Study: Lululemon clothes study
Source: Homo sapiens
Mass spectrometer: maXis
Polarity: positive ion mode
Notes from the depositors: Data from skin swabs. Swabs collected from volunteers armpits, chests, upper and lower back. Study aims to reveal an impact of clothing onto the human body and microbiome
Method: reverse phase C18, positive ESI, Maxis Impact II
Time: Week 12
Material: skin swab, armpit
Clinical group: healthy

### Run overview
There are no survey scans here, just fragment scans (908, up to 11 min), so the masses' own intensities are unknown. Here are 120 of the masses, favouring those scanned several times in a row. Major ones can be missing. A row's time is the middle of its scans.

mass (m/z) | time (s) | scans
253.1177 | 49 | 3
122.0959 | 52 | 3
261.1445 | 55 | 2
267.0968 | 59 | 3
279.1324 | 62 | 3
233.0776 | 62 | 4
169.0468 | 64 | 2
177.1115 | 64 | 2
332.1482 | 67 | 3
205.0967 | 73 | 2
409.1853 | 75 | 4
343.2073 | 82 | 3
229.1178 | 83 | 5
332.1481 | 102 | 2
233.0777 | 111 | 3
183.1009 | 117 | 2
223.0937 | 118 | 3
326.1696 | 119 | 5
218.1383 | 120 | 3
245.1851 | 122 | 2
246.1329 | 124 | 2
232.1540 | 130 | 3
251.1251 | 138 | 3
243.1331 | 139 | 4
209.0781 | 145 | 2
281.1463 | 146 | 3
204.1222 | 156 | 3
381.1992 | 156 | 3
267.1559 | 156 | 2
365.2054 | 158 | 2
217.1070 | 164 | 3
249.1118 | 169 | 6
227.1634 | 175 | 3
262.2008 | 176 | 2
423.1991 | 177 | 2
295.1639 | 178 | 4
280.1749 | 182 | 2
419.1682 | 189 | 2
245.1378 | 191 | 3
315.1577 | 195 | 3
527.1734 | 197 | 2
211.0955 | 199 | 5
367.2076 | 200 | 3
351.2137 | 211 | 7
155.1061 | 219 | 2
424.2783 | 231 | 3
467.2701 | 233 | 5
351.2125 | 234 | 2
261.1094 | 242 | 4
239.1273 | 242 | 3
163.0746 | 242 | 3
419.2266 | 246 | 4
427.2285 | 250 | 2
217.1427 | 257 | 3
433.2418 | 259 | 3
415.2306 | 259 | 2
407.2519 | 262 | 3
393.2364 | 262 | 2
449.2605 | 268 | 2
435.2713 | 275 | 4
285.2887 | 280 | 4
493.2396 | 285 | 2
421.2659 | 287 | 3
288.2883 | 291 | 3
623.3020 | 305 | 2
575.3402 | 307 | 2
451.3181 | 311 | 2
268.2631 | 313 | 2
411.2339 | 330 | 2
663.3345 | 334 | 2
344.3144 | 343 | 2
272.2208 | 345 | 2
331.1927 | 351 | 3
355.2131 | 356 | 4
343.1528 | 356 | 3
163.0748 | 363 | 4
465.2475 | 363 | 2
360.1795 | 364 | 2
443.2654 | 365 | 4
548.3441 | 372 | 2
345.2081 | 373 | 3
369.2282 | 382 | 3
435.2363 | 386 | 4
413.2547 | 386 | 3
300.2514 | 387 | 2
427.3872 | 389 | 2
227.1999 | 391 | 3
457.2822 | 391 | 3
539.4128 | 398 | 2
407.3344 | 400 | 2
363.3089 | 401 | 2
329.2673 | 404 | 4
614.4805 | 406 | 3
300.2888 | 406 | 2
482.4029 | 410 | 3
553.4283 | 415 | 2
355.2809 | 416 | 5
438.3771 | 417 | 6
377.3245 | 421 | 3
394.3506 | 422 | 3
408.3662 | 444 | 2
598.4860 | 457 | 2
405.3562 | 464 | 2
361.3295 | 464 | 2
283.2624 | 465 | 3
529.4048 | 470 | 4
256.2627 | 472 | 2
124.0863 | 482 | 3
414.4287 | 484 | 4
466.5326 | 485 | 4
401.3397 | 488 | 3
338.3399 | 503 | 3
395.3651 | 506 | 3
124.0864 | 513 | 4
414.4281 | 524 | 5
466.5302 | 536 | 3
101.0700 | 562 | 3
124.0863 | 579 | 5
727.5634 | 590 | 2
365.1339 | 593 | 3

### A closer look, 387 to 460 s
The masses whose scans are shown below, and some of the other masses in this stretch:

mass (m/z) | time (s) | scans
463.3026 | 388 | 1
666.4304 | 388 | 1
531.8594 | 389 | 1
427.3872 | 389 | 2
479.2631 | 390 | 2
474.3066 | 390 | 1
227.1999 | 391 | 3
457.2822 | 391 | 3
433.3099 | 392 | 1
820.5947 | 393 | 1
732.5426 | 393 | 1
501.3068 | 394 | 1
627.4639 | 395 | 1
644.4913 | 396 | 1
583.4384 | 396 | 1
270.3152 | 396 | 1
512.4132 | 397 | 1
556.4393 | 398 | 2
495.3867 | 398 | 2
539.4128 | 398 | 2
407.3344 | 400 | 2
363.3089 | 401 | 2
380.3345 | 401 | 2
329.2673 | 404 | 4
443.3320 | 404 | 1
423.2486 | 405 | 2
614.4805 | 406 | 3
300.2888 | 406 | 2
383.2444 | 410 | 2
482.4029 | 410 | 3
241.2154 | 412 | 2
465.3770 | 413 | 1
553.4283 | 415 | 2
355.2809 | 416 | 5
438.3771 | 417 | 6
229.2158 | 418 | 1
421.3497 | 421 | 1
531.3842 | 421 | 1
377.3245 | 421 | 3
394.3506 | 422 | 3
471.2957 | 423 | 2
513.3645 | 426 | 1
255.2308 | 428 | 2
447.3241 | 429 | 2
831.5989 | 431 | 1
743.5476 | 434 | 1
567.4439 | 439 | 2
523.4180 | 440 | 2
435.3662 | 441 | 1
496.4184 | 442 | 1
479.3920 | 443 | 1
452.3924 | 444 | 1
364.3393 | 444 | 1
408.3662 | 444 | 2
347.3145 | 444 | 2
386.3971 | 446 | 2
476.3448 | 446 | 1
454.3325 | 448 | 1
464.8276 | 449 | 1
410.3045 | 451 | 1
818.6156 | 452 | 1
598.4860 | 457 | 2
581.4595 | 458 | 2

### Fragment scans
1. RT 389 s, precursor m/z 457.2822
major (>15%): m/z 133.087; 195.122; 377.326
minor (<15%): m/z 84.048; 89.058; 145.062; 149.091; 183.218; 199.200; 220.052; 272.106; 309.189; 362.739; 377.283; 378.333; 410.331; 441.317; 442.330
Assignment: Likely CCCCCCCCCCCCCOCCOCCOCCOCCOS(=O)(=O)O or a close isomer (C21H44O8S, [M+H]+). Confidence 0.71.
Peak assignments:
89.058 C4H9O2+
133.087 C6H13O3+
377.326 C21H45O5+ (SO3 lost)

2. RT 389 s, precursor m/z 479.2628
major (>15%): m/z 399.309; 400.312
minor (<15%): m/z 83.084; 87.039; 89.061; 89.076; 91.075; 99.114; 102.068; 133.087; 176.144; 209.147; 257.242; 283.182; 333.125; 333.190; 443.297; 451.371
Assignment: Appears at about the same time as scan 1, and the two masses fit one molecule, C21H44O8S, as [M+H]+ there and [M+Na]+ here. [M+Na]+ of C21H44O8S; a weak lead is CCCCCCCCCCCCCOCCOCCOCCOCCOS(=O)(=O)O or something close to it. Confidence 0.59.
Peak assignments:
83.084 C6H11+
89.061 C4H9O2+
91.075 C4H11O2+
133.087 C6H13O3+
399.309 C21H44NaO5+ (SO3 lost)

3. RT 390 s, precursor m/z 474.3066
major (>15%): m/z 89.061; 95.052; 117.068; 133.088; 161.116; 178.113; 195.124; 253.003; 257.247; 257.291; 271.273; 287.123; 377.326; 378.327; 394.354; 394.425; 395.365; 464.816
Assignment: Comes out with scan 1, and the two masses fit one molecule, C21H44O8S, as [M+H]+ there and [M+NH4]+ here. From this scan alone: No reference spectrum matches. Formula: undetermined. Losses from the precursor: SO3 to 394.354. Low-mass fragments fit 89.061 C4H9O2+.

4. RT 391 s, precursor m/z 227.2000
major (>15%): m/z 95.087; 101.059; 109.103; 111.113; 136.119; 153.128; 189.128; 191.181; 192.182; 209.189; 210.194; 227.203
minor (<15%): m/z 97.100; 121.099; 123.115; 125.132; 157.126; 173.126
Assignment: Composition C14H27O2+; not identified further. Confidence 1.00. Likely class: Lactones.
Ranked candidates for C14H26O2 [M+H]+:
0.24 delta-Tetradecalactone, CCCCCCCCCC1CCCC(=O)O1
0.05 gamma-Tetradecalactone, CCCCCCCCCCC1CCC(=O)O1
0.03 5-(5-methylnonyl)oxolan-2-one, CCCCC(C)CCCCC1CCC(=O)O1
0.68 none of these
Peak assignments:
95.087 C7H11+
97.100 C7H13+
101.059 C5H9O2+
109.103 C8H13+
121.099 C9H13+
123.115 C9H15+
125.132 C9H17+
153.128 C10H17O+ (C4H10O lost)
191.181 C14H23+ (2 H2O lost)
209.189 C14H25O+ (H2O lost)
227.203 C14H27O2+ (precursor)

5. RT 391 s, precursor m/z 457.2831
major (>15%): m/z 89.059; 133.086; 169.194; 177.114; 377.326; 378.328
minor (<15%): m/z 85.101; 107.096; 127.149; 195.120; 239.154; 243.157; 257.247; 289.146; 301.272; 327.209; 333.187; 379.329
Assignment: Likely CCCCCCCCCCCCCOCCOCCOCCOCCOS(=O)(=O)O or a close isomer (C21H44O8S, [M+H]+). Confidence 0.72.
Peak assignments:
85.101 C6H13+
89.059 C4H9O2+
127.149 C9H19+
133.086 C6H13O3+
169.194 C12H25+
177.114 C8H17O4+
195.120 C12H19S+
243.157 C13H23O4+
257.247 C16H33O2+
301.272 C18H37O3+
377.326 C21H45O5+ (SO3 lost)

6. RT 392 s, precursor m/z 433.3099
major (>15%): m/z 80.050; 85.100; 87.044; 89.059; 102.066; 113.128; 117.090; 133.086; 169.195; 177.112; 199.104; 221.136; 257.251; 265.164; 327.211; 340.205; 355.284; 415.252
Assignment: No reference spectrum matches. Formula: undetermined. Low-mass fragments fit 169.195 C12H25+, 89.059 C4H9O2+, 87.044 C4H7O2+, 85.100 C6H13+, 80.050 C5H6N+.

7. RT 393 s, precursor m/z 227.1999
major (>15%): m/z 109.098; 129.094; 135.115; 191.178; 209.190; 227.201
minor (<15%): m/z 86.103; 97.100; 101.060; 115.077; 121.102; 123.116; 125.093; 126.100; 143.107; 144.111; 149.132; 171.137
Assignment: Ion C14H27O2+, likely [M+H]+ of C14H26O2; structure open. Confidence 0.91.
Peak assignments:
97.100 C7H13+
101.060 C5H9O2+
115.077 C6H11O2+
121.102 C9H13+
123.116 C9H15+
143.107 C8H15O2+ (C6H12 lost)
149.132 C11H17+
171.137 C10H19O2+ (C4H8 lost)
191.178 C14H23+ (2 H2O lost)
209.190 C14H25O+ (H2O lost)
227.201 C14H27O2+ (precursor)

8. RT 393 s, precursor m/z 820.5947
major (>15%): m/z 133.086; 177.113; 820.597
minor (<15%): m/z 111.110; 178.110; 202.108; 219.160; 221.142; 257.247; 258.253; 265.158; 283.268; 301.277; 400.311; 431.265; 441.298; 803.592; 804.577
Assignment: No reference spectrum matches. Formula: undetermined.

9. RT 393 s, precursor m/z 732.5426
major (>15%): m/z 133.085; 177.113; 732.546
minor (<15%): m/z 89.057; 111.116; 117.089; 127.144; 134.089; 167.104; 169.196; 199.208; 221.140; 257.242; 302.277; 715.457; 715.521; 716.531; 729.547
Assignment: [M+NH4]+ of C36H74O13; a weak lead is CCCCCCCCCCCCOCCOCCOCCOCCOCCOCCOCCOCCOCCOCCOCCOCCO or something close to it. Confidence 0.68.
Peak assignments:
111.116 C8H15+
133.085 C6H13O3+
169.196 C12H25+
177.113 C8H17O4+
199.208 C13H27O+
221.140 C10H21O5+
715.521 C36H75O13+ (NH3 lost)
732.546 C36H78NO13+ (precursor)

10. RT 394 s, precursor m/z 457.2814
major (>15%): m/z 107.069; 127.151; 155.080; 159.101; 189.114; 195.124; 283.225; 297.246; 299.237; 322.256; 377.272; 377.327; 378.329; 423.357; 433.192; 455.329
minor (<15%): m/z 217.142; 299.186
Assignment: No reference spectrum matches. Formula: undetermined. Losses from the precursor: SO3 to 377.327. Low-mass fragments fit 107.069 C4H11O3+.

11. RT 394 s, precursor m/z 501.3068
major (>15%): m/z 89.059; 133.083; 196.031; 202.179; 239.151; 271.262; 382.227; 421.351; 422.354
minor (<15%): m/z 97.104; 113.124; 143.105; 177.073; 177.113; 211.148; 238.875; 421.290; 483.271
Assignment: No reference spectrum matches. Formula: undetermined. Losses from the precursor: SO3 to 421.351. Low-mass fragments fit 89.059 C4H9O2+.

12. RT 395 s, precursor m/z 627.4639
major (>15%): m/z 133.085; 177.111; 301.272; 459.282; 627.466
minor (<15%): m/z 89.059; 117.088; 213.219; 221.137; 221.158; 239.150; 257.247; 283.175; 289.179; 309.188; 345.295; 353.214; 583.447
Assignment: Likely CCCCCCCCCCCCOCCOCCOCCOCCOCCOCCOCCOCCOCCOCCO or a close isomer (C32H66O11, [M+H]+). Confidence 0.71.
Peak assignments:
89.059 C4H9O2+
133.085 C6H13O3+
177.111 C8H17O4+
213.219 C14H29O+
221.137 C10H21O5+
239.150 C10H23O6+
257.247 C16H33O2+
283.175 C12H27O7+
289.179 C18H25O3+
301.272 C18H37O3+
353.214 C16H33O8+
459.282 C20H43O11+
583.447 C30H63O10+ (C2H4O lost)
627.466 C32H67O11+ (precursor)

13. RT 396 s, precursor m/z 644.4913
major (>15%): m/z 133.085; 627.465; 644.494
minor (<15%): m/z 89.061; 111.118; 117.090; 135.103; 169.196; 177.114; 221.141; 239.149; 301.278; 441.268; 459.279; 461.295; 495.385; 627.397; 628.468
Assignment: Appears at about the same time as scan 12, and the two masses fit one molecule, C32H66O11, as [M+H]+ there and [M+NH4]+ here. The ion is then C32H70NO11+.
Peak assignments:
89.061 C4H9O2+
111.118 C8H15+
117.090 C6H13O2+
133.085 C6H13O3+
135.103 C6H15O3+
169.196 C12H25+
177.114 C8H17O4+
239.149 C10H23O6+
459.279 C20H43O11+
495.385 C26H55O8+
627.465 C32H67O11+ (NH3 lost)
644.494 C32H70NO11+ (precursor)

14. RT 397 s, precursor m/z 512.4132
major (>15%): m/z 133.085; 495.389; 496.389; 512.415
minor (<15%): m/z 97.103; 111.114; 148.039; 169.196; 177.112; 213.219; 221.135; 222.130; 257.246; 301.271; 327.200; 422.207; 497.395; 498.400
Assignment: Composition C26H58NO8+; not identified further. Confidence 0.97. Likely class: Organooxygen compounds.
Peak assignments:
97.103 C7H13+
133.085 C6H13O3+
169.196 C12H25+
177.112 C8H17O4+
213.219 C14H29O+
257.246 C16H33O2+
327.200 C14H31O8+
495.389 C26H55O8+ (NH3 lost)
496.389 C25H54NO8+ (CH4 lost)
512.415 C26H58NO8+ (precursor)

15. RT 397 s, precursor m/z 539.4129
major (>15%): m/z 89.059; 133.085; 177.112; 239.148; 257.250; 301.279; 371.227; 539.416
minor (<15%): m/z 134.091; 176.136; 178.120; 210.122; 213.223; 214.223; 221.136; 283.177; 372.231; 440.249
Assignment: Ion C28H59O9+, likely [M+H]+ of C28H58O9; structure open. Confidence 0.75. Likely class: Organooxygen compounds.
Ranked candidates for C28H58O9 [M+H]+:
0.49 Octaethylene glycol monododecyl ether, CCCCCCCCCCCCOCCOCCOCCOCCOCCOCCOCCOCCO
0.04 CCCCCCOCCOCCOCCOCCOCCOCCOCCOCCOCCCCCC
0.03 CC(C)CC(C)CC(CC(C)C)OCCOCCOCCOCCOCCOCCOCCOCCO
0.44 none of these
Peak assignments:
89.059 C4H9O2+
133.085 C6H13O3+
177.112 C8H17O4+
213.223 C14H29O+
221.136 C10H21O5+
239.148 C10H23O6+
257.250 C16H33O2+
283.177 C12H27O7+
371.227 C16H35O9+
539.416 C28H59O9+ (precursor)

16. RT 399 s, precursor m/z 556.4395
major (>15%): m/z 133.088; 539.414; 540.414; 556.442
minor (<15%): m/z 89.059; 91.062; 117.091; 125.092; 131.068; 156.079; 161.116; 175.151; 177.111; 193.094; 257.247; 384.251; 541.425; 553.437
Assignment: Comes out with scan 15, and the two masses fit one molecule, C28H58O9, as [M+H]+ there and [M+NH4]+ here. That would make the ion C28H62NO9+.
Peak assignments:
89.059 C4H9O2+
117.091 C6H13O2+
161.116 C8H17O3+
177.111 C8H17O4+
257.247 C16H33O2+
539.414 C28H59O9+ (NH3 lost)
540.414 C27H58NO9+ (CH4 lost)
556.442 C28H62NO9+ (precursor)

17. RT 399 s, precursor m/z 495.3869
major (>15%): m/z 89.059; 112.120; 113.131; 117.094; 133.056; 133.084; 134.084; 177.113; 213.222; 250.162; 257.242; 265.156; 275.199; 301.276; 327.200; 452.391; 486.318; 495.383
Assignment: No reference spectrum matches. Formula: undetermined. Low-mass fragments fit 113.131 C8H17+, 89.059 C4H9O2+.

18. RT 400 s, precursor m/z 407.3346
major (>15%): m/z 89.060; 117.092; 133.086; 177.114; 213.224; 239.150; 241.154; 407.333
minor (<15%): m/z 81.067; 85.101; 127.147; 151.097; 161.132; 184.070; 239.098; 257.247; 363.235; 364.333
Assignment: [M+H]+ of C22H46O6; a weak lead is Laureth-5, CCCCCCCCCCCCOCCOCCOCCOCCOCCO or something close to it. Confidence 0.64. Likely class: Organooxygen compounds.
Ranked candidates for C22H46O6 [M+H]+:
0.41 Laureth-5, CCCCCCCCCCCCOCCOCCOCCOCCOCCO
0.07 CCCCCCC(C)CCCCOCCOCCOCCOCCOCCO
0.06 CCCCCCCC(C)CCCOCCOCCOCCOCCOCCO
0.04 CC(C)CCCCCCCCCOCCOCCOCCOCCOCCO
0.04 CCCCCCCCCC(C)COCCOCCOCCOCCOCCO
0.38 none of these
Peak assignments:
85.101 C6H13+
117.092 C6H13O2+
127.147 C9H19+
151.097 C6H15O4+
161.132 C12H17+
213.224 C14H29O+
239.150 C10H23O6+
257.247 C16H33O2+
407.333 C22H47O6+ (precursor)

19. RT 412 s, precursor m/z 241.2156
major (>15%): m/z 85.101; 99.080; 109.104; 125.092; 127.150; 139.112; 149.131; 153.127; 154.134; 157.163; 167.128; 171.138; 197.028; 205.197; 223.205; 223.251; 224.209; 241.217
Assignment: Composition C15H29O2+; not identified further. Confidence 0.99.
Ranked candidates for C15H28O2 [M+H]+:
0.10 Cyclopentadecanolide, O=C1CCCCCCCCCCCCCCO1
0.90 none of these
Peak assignments:
85.101 C6H13+
99.080 C6H11O+
127.150 C9H19+
139.112 C9H15O+
153.127 C10H17O+ (C5H12O lost)
171.138 C10H19O2+ (C5H10 lost)
205.197 C15H25+ (2 H2O lost)
223.205 C15H27O+ (H2O lost)
241.217 C15H29O2+ (precursor)

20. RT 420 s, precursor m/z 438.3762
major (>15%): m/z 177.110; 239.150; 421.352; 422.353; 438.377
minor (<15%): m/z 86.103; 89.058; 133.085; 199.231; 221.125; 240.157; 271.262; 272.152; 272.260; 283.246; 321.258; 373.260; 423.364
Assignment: Ion C23H52NO6+, likely [M+NH4]+ of C23H48O6; structure open. Confidence 0.92. Likely class: Organooxygen compounds.
Ranked candidates for C23H48O6 [M+NH4]+:
0.37 2-[2-[2-[2-(2-tridecoxyethoxy)ethoxy]ethoxy]ethoxy]ethanol, CCCCCCCCCCCCCOCCOCCOCCOCCOCCO
0.03 CCCCCCCCCCC(C)COCCOCCOCCOCCOCCO (in silico)
0.60 none of these
Peak assignments:
239.150 C10H23O6+
421.352 C23H49O6+ (NH3 lost)
438.377 C23H52NO6+ (precursor)

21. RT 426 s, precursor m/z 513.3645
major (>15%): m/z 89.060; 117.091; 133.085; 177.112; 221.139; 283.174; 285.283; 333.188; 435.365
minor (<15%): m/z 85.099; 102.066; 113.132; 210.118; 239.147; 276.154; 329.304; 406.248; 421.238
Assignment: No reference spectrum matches. Formula: undetermined. Low-mass fragments fit 113.132 C8H17+, 89.060 C4H9O2+.

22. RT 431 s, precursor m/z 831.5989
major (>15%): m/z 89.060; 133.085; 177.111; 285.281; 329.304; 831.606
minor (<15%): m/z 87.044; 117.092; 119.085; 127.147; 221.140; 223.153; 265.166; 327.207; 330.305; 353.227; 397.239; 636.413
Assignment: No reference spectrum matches. Formula: undetermined. Low-mass fragments fit 127.147 C9H19+, 89.060 C4H9O2+, 87.044 C4H7O2+.

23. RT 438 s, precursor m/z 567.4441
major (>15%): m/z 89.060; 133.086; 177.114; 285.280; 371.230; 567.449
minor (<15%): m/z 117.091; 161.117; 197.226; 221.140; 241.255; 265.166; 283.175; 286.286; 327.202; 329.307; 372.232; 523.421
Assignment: Ion C30H63O9+, likely [M+H]+ of C30H62O9; structure open. Confidence 0.95. Likely class: Organooxygen compounds.
Ranked candidates for C30H62O9 [M+H]+:
0.49 CCCCCCCCCCCCCCOCCOCCOCCOCCOCCOCCOCCOCCO
0.51 none of these
Peak assignments:
89.060 C4H9O2+
117.091 C6H13O2+
133.086 C6H13O3+
161.117 C8H17O3+
177.114 C8H17O4+
197.226 C14H29+
221.140 C10H21O5+
241.255 C16H33O+
265.166 C12H25O6+
283.175 C12H27O7+
285.280 C18H37O2+
327.202 C14H31O8+
329.307 C20H41O3+
371.230 C16H35O9+
523.421 C28H59O8+ (C2H4O lost)
567.449 C30H63O9+ (precursor)

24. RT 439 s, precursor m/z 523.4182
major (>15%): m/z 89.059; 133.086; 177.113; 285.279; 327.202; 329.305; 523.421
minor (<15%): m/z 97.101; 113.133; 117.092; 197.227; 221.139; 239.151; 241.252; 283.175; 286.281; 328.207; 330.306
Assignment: Ion C28H59O8+, likely [M+H]+ of C28H58O8; structure open. Confidence 0.95. Likely class: Organooxygen compounds.
Ranked candidates for C28H58O8 [M+H]+:
0.45 CCCCCCCCCCCCCCOCCOCCOCCOCCOCCOCCOCCO
0.55 none of these
Peak assignments:
97.101 C7H13+
113.133 C8H17+
117.092 C6H13O2+
197.227 C14H29+
239.151 C10H23O6+
241.252 C16H33O+
283.175 C12H27O7+
285.279 C18H37O2+
327.202 C14H31O8+
329.305 C20H41O3+
523.421 C28H59O8+ (precursor)

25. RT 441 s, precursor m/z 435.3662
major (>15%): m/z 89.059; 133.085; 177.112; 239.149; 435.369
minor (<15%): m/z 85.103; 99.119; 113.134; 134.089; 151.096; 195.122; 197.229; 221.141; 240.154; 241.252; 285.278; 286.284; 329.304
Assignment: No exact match. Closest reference: Laureth-5, CCCCCCCCCCCCOCCOCCOCCOCCOCCO ([M+H]+ 407.3367), shifted by +28.0313 (+C2H4). So [M+H]+ of C24H50O6. Probably C2H4 more (chain two carbons longer, or two methyls); the site is not known. The formula is firmer than the structure.
Peak assignments:
85.103 C6H13+
99.119 C7H15+
113.134 C8H17+
151.096 C6H15O4+
195.122 C8H19O5+
239.149 C10H23O6+
435.369 C24H51O6+ (precursor)

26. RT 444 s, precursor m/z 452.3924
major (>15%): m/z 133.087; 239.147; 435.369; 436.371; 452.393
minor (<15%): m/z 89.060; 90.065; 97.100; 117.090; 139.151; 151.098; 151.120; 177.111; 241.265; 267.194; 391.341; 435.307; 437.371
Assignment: Elutes with scan 25, and together they fit one molecule, C24H50O6, as [M+H]+ there and [M+NH4]+ here. The ion is then C24H54NO6+.
Ranked candidates for C24H50O6 [M+NH4]+:
0.52 CCCCCCCCCCCCCCOCCOCCOCCOCCOCCO
0.48 none of these
Peak assignments:
97.100 C7H13+
117.090 C6H13O2+
151.098 C6H15O4+
239.147 C10H23O6+
391.341 C22H47O5+ (C2H7NO lost)
435.369 C24H51O6+ (NH3 lost)
452.393 C24H54NO6+ (precursor)

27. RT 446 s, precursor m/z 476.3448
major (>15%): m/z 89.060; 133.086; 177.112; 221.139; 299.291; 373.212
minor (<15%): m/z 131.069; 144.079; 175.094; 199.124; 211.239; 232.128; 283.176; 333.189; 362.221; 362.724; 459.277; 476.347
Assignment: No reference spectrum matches. Formula: undetermined. Low-mass fragments fit 89.060 C4H9O2+.

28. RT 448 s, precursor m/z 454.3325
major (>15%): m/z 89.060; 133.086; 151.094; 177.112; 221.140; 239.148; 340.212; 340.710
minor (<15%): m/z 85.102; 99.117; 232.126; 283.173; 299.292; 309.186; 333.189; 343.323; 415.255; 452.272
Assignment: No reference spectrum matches. Formula: undetermined. Low-mass fragments fit 99.117 C7H15+, 89.060 C4H9O2+, 85.102 C6H13+.

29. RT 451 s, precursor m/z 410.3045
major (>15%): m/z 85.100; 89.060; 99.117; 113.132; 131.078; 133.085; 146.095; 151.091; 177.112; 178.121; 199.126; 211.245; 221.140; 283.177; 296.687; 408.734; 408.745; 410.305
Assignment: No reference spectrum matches. Formula: undetermined. Low-mass fragments fit 113.132 C8H17+, 99.117 C7H15+, 89.060 C4H9O2+, 85.100 C6H13+.

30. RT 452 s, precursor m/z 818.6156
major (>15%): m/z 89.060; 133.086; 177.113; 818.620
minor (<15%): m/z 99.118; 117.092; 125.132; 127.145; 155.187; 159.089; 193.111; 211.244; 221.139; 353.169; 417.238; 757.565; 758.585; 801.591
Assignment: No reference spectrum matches. Formula: undetermined. Losses from the precursor: NH3 to 801.591. Low-mass fragments fit 125.132 C9H17+, 99.118 C7H15+, 89.060 C4H9O2+.

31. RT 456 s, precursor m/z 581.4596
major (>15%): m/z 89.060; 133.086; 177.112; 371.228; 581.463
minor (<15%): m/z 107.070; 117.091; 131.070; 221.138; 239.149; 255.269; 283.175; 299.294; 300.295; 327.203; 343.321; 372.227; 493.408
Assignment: Ion C31H65O9+, likely [M+H]+ of C31H64O9; structure open. Confidence 0.95. Likely class: Organooxygen compounds.
Ranked candidates for C31H64O9 [M+H]+:
0.28 CCCCCCCCCCCCCCCOCCOCCOCCOCCOCCOCCOCCOCCO
0.72 none of these
Peak assignments:
107.070 C4H11O3+
117.091 C6H13O2+
131.070 C6H11O3+
239.149 C10H23O6+
255.269 C17H35O+
283.175 C12H27O7+
299.294 C19H39O2+
327.203 C14H31O8+
343.321 C21H43O3+
371.228 C16H35O9+
493.408 C27H57O7+ (C4H8O2 lost)
581.463 C31H65O9+ (precursor)

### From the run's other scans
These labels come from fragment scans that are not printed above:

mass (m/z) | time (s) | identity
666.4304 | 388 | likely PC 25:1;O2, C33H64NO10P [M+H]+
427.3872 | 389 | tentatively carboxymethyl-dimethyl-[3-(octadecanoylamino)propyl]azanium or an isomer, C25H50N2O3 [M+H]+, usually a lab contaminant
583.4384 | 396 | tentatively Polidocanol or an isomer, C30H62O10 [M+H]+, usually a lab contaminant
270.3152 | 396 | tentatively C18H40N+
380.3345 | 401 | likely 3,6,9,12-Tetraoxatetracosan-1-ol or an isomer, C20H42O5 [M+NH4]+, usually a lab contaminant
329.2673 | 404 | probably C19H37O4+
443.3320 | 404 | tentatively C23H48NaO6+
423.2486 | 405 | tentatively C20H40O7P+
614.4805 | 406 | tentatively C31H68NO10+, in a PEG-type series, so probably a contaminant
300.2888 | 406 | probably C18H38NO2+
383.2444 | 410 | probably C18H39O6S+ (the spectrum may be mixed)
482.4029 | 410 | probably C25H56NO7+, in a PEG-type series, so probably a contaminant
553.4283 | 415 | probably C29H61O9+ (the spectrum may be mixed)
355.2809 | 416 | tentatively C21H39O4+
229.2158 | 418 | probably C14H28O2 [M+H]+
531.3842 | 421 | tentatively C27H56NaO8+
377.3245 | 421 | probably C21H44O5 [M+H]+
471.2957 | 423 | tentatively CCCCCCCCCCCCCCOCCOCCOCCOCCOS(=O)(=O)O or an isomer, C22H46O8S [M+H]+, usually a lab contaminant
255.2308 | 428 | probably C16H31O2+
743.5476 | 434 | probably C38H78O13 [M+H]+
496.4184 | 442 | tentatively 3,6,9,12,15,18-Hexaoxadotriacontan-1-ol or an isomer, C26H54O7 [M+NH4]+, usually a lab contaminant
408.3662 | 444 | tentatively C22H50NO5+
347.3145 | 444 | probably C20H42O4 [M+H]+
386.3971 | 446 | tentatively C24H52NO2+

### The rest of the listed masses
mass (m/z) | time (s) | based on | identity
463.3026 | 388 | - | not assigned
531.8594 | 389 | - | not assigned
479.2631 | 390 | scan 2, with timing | probably [M+Na]+ of the molecule that gives 457.2822 (likely CCCCCCCCCCCCCOCCOCCOCCOCCOS(=O)(=O)O or an isomer), usually a lab contaminant
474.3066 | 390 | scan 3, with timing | probably [M+NH4]+ of the molecule that gives 457.2822 (likely CCCCCCCCCCCCCOCCOCCOCCOCCOS(=O)(=O)O or an isomer), usually a lab contaminant
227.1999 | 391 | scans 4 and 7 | probably C14H26O2 [M+H]+
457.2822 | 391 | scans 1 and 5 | likely CCCCCCCCCCCCCOCCOCCOCCOCCOS(=O)(=O)O or an isomer, C21H44O8S [M+H]+, usually a lab contaminant
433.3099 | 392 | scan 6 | not assigned
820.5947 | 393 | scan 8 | not assigned
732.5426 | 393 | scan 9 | tentatively CCCCCCCCCCCCOCCOCCOCCOCCOCCOCCOCCOCCOCCOCCOCCOCCO or an isomer, C36H74O13 [M+NH4]+, usually a lab contaminant
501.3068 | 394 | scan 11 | not assigned
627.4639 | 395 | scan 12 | likely CCCCCCCCCCCCOCCOCCOCCOCCOCCOCCOCCOCCOCCOCCO or an isomer, C32H66O11 [M+H]+, usually a lab contaminant
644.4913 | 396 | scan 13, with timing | probably [M+NH4]+ of the molecule that gives 627.4639 (likely CCCCCCCCCCCCOCCOCCOCCOCCOCCOCCOCCOCCOCCOCCO or an isomer), usually a lab contaminant
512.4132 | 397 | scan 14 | C26H58NO8+
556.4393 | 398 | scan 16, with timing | probably [M+NH4]+ of the molecule that gives 539.4128 (C28H58O9)
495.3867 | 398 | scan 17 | not assigned
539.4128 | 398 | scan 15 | probably C28H58O9 [M+H]+
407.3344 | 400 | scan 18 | tentatively Laureth-5 or an isomer, C22H46O6 [M+H]+, usually a lab contaminant
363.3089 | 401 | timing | probably [M+H]+ of the molecule that gives 380.3345 (likely 3,6,9,12-Tetraoxatetracosan-1-ol or an isomer), usually a lab contaminant
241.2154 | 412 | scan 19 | C15H29O2+
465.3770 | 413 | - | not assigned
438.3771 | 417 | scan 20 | probably C23H48O6 [M+NH4]+, in a PEG-type series, so probably a contaminant
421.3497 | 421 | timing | probably [M+H]+ of the molecule that gives 438.3771 (C23H48O6), in a PEG-type series, so probably a contaminant
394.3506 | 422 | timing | probably [M+NH4]+ of the molecule that gives 377.3245 (C21H44O5)
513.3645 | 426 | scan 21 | not assigned
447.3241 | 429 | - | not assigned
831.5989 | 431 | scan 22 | not assigned
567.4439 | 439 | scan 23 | probably C30H62O9 [M+H]+
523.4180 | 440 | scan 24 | probably C28H58O8 [M+H]+
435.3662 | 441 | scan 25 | probably C24H50O6 [M+H]+
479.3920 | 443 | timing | probably [M+H]+ of the molecule that gives 496.4184 (tentatively 3,6,9,12,15,18-Hexaoxadotriacontan-1-ol or an isomer), usually a lab contaminant
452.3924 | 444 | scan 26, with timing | probably [M+NH4]+ of the molecule that gives 435.3662 (C24H50O6)
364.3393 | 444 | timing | probably [M+NH4]+ of the molecule that gives 347.3145 (C20H42O4)
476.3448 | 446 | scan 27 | not assigned
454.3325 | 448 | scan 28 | not assigned
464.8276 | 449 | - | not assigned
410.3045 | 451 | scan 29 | not assigned
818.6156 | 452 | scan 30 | not assigned
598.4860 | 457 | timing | probably [M+NH4]+ of the molecule that gives 581.4595 (C31H64O9), in a PEG-type series, so probably a contaminant
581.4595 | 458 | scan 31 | probably C31H64O9 [M+H]+, in a PEG-type series, so probably a contaminant

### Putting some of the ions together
- At 391 s, 3 masses probably come from one molecule, likely CCCCCCCCCCCCCOCCOCCOCCOCCOS(=O)(=O)O or an isomer (C21H44O8S), usually a lab contaminant: 457.2822 [M+H]+, 479.2631 [M+Na]+ and 474.3066 [M+NH4]+.
- At 395 s, 2 masses probably come from one molecule, likely CCCCCCCCCCCCOCCOCCOCCOCCOCCOCCOCCOCCOCCOCCO or an isomer (C32H66O11), usually a lab contaminant: 627.4639 [M+H]+ and 644.4913 [M+NH4]+.
- At 398 s, 2 masses probably come from one molecule, C28H58O9: 539.4128 [M+H]+ and 556.4393 [M+NH4]+.
- At 401 s, 2 masses probably come from one molecule, likely 3,6,9,12-Tetraoxatetracosan-1-ol or an isomer (C20H42O5), usually a lab contaminant: 380.3345 [M+NH4]+ and 363.3089 [M+H]+.
- At 417 s, 2 masses probably come from one molecule, C23H48O6, in a PEG-type series, so probably a contaminant: 438.3771 [M+NH4]+ and 421.3497 [M+H]+.
- At 421 s, 2 masses probably come from one molecule, C21H44O5: 377.3245 [M+H]+ and 394.3506 [M+NH4]+.
- At 441 s, 2 masses probably come from one molecule, C24H50O6: 435.3662 [M+H]+ and 452.3924 [M+NH4]+.
- At 442 s, 2 masses probably come from one molecule, tentatively 3,6,9,12,15,18-Hexaoxadotriacontan-1-ol or an isomer (C26H54O7), usually a lab contaminant: 496.4184 [M+NH4]+ and 479.3920 [M+H]+.
- At 444 s, 2 masses probably come from one molecule, C20H42O4: 347.3145 [M+H]+ and 364.3393 [M+NH4]+.
- At 458 s, 2 masses probably come from one molecule, C31H64O9, in a PEG-type series, so probably a contaminant: 581.4595 [M+H]+ and 598.4860 [M+NH4]+.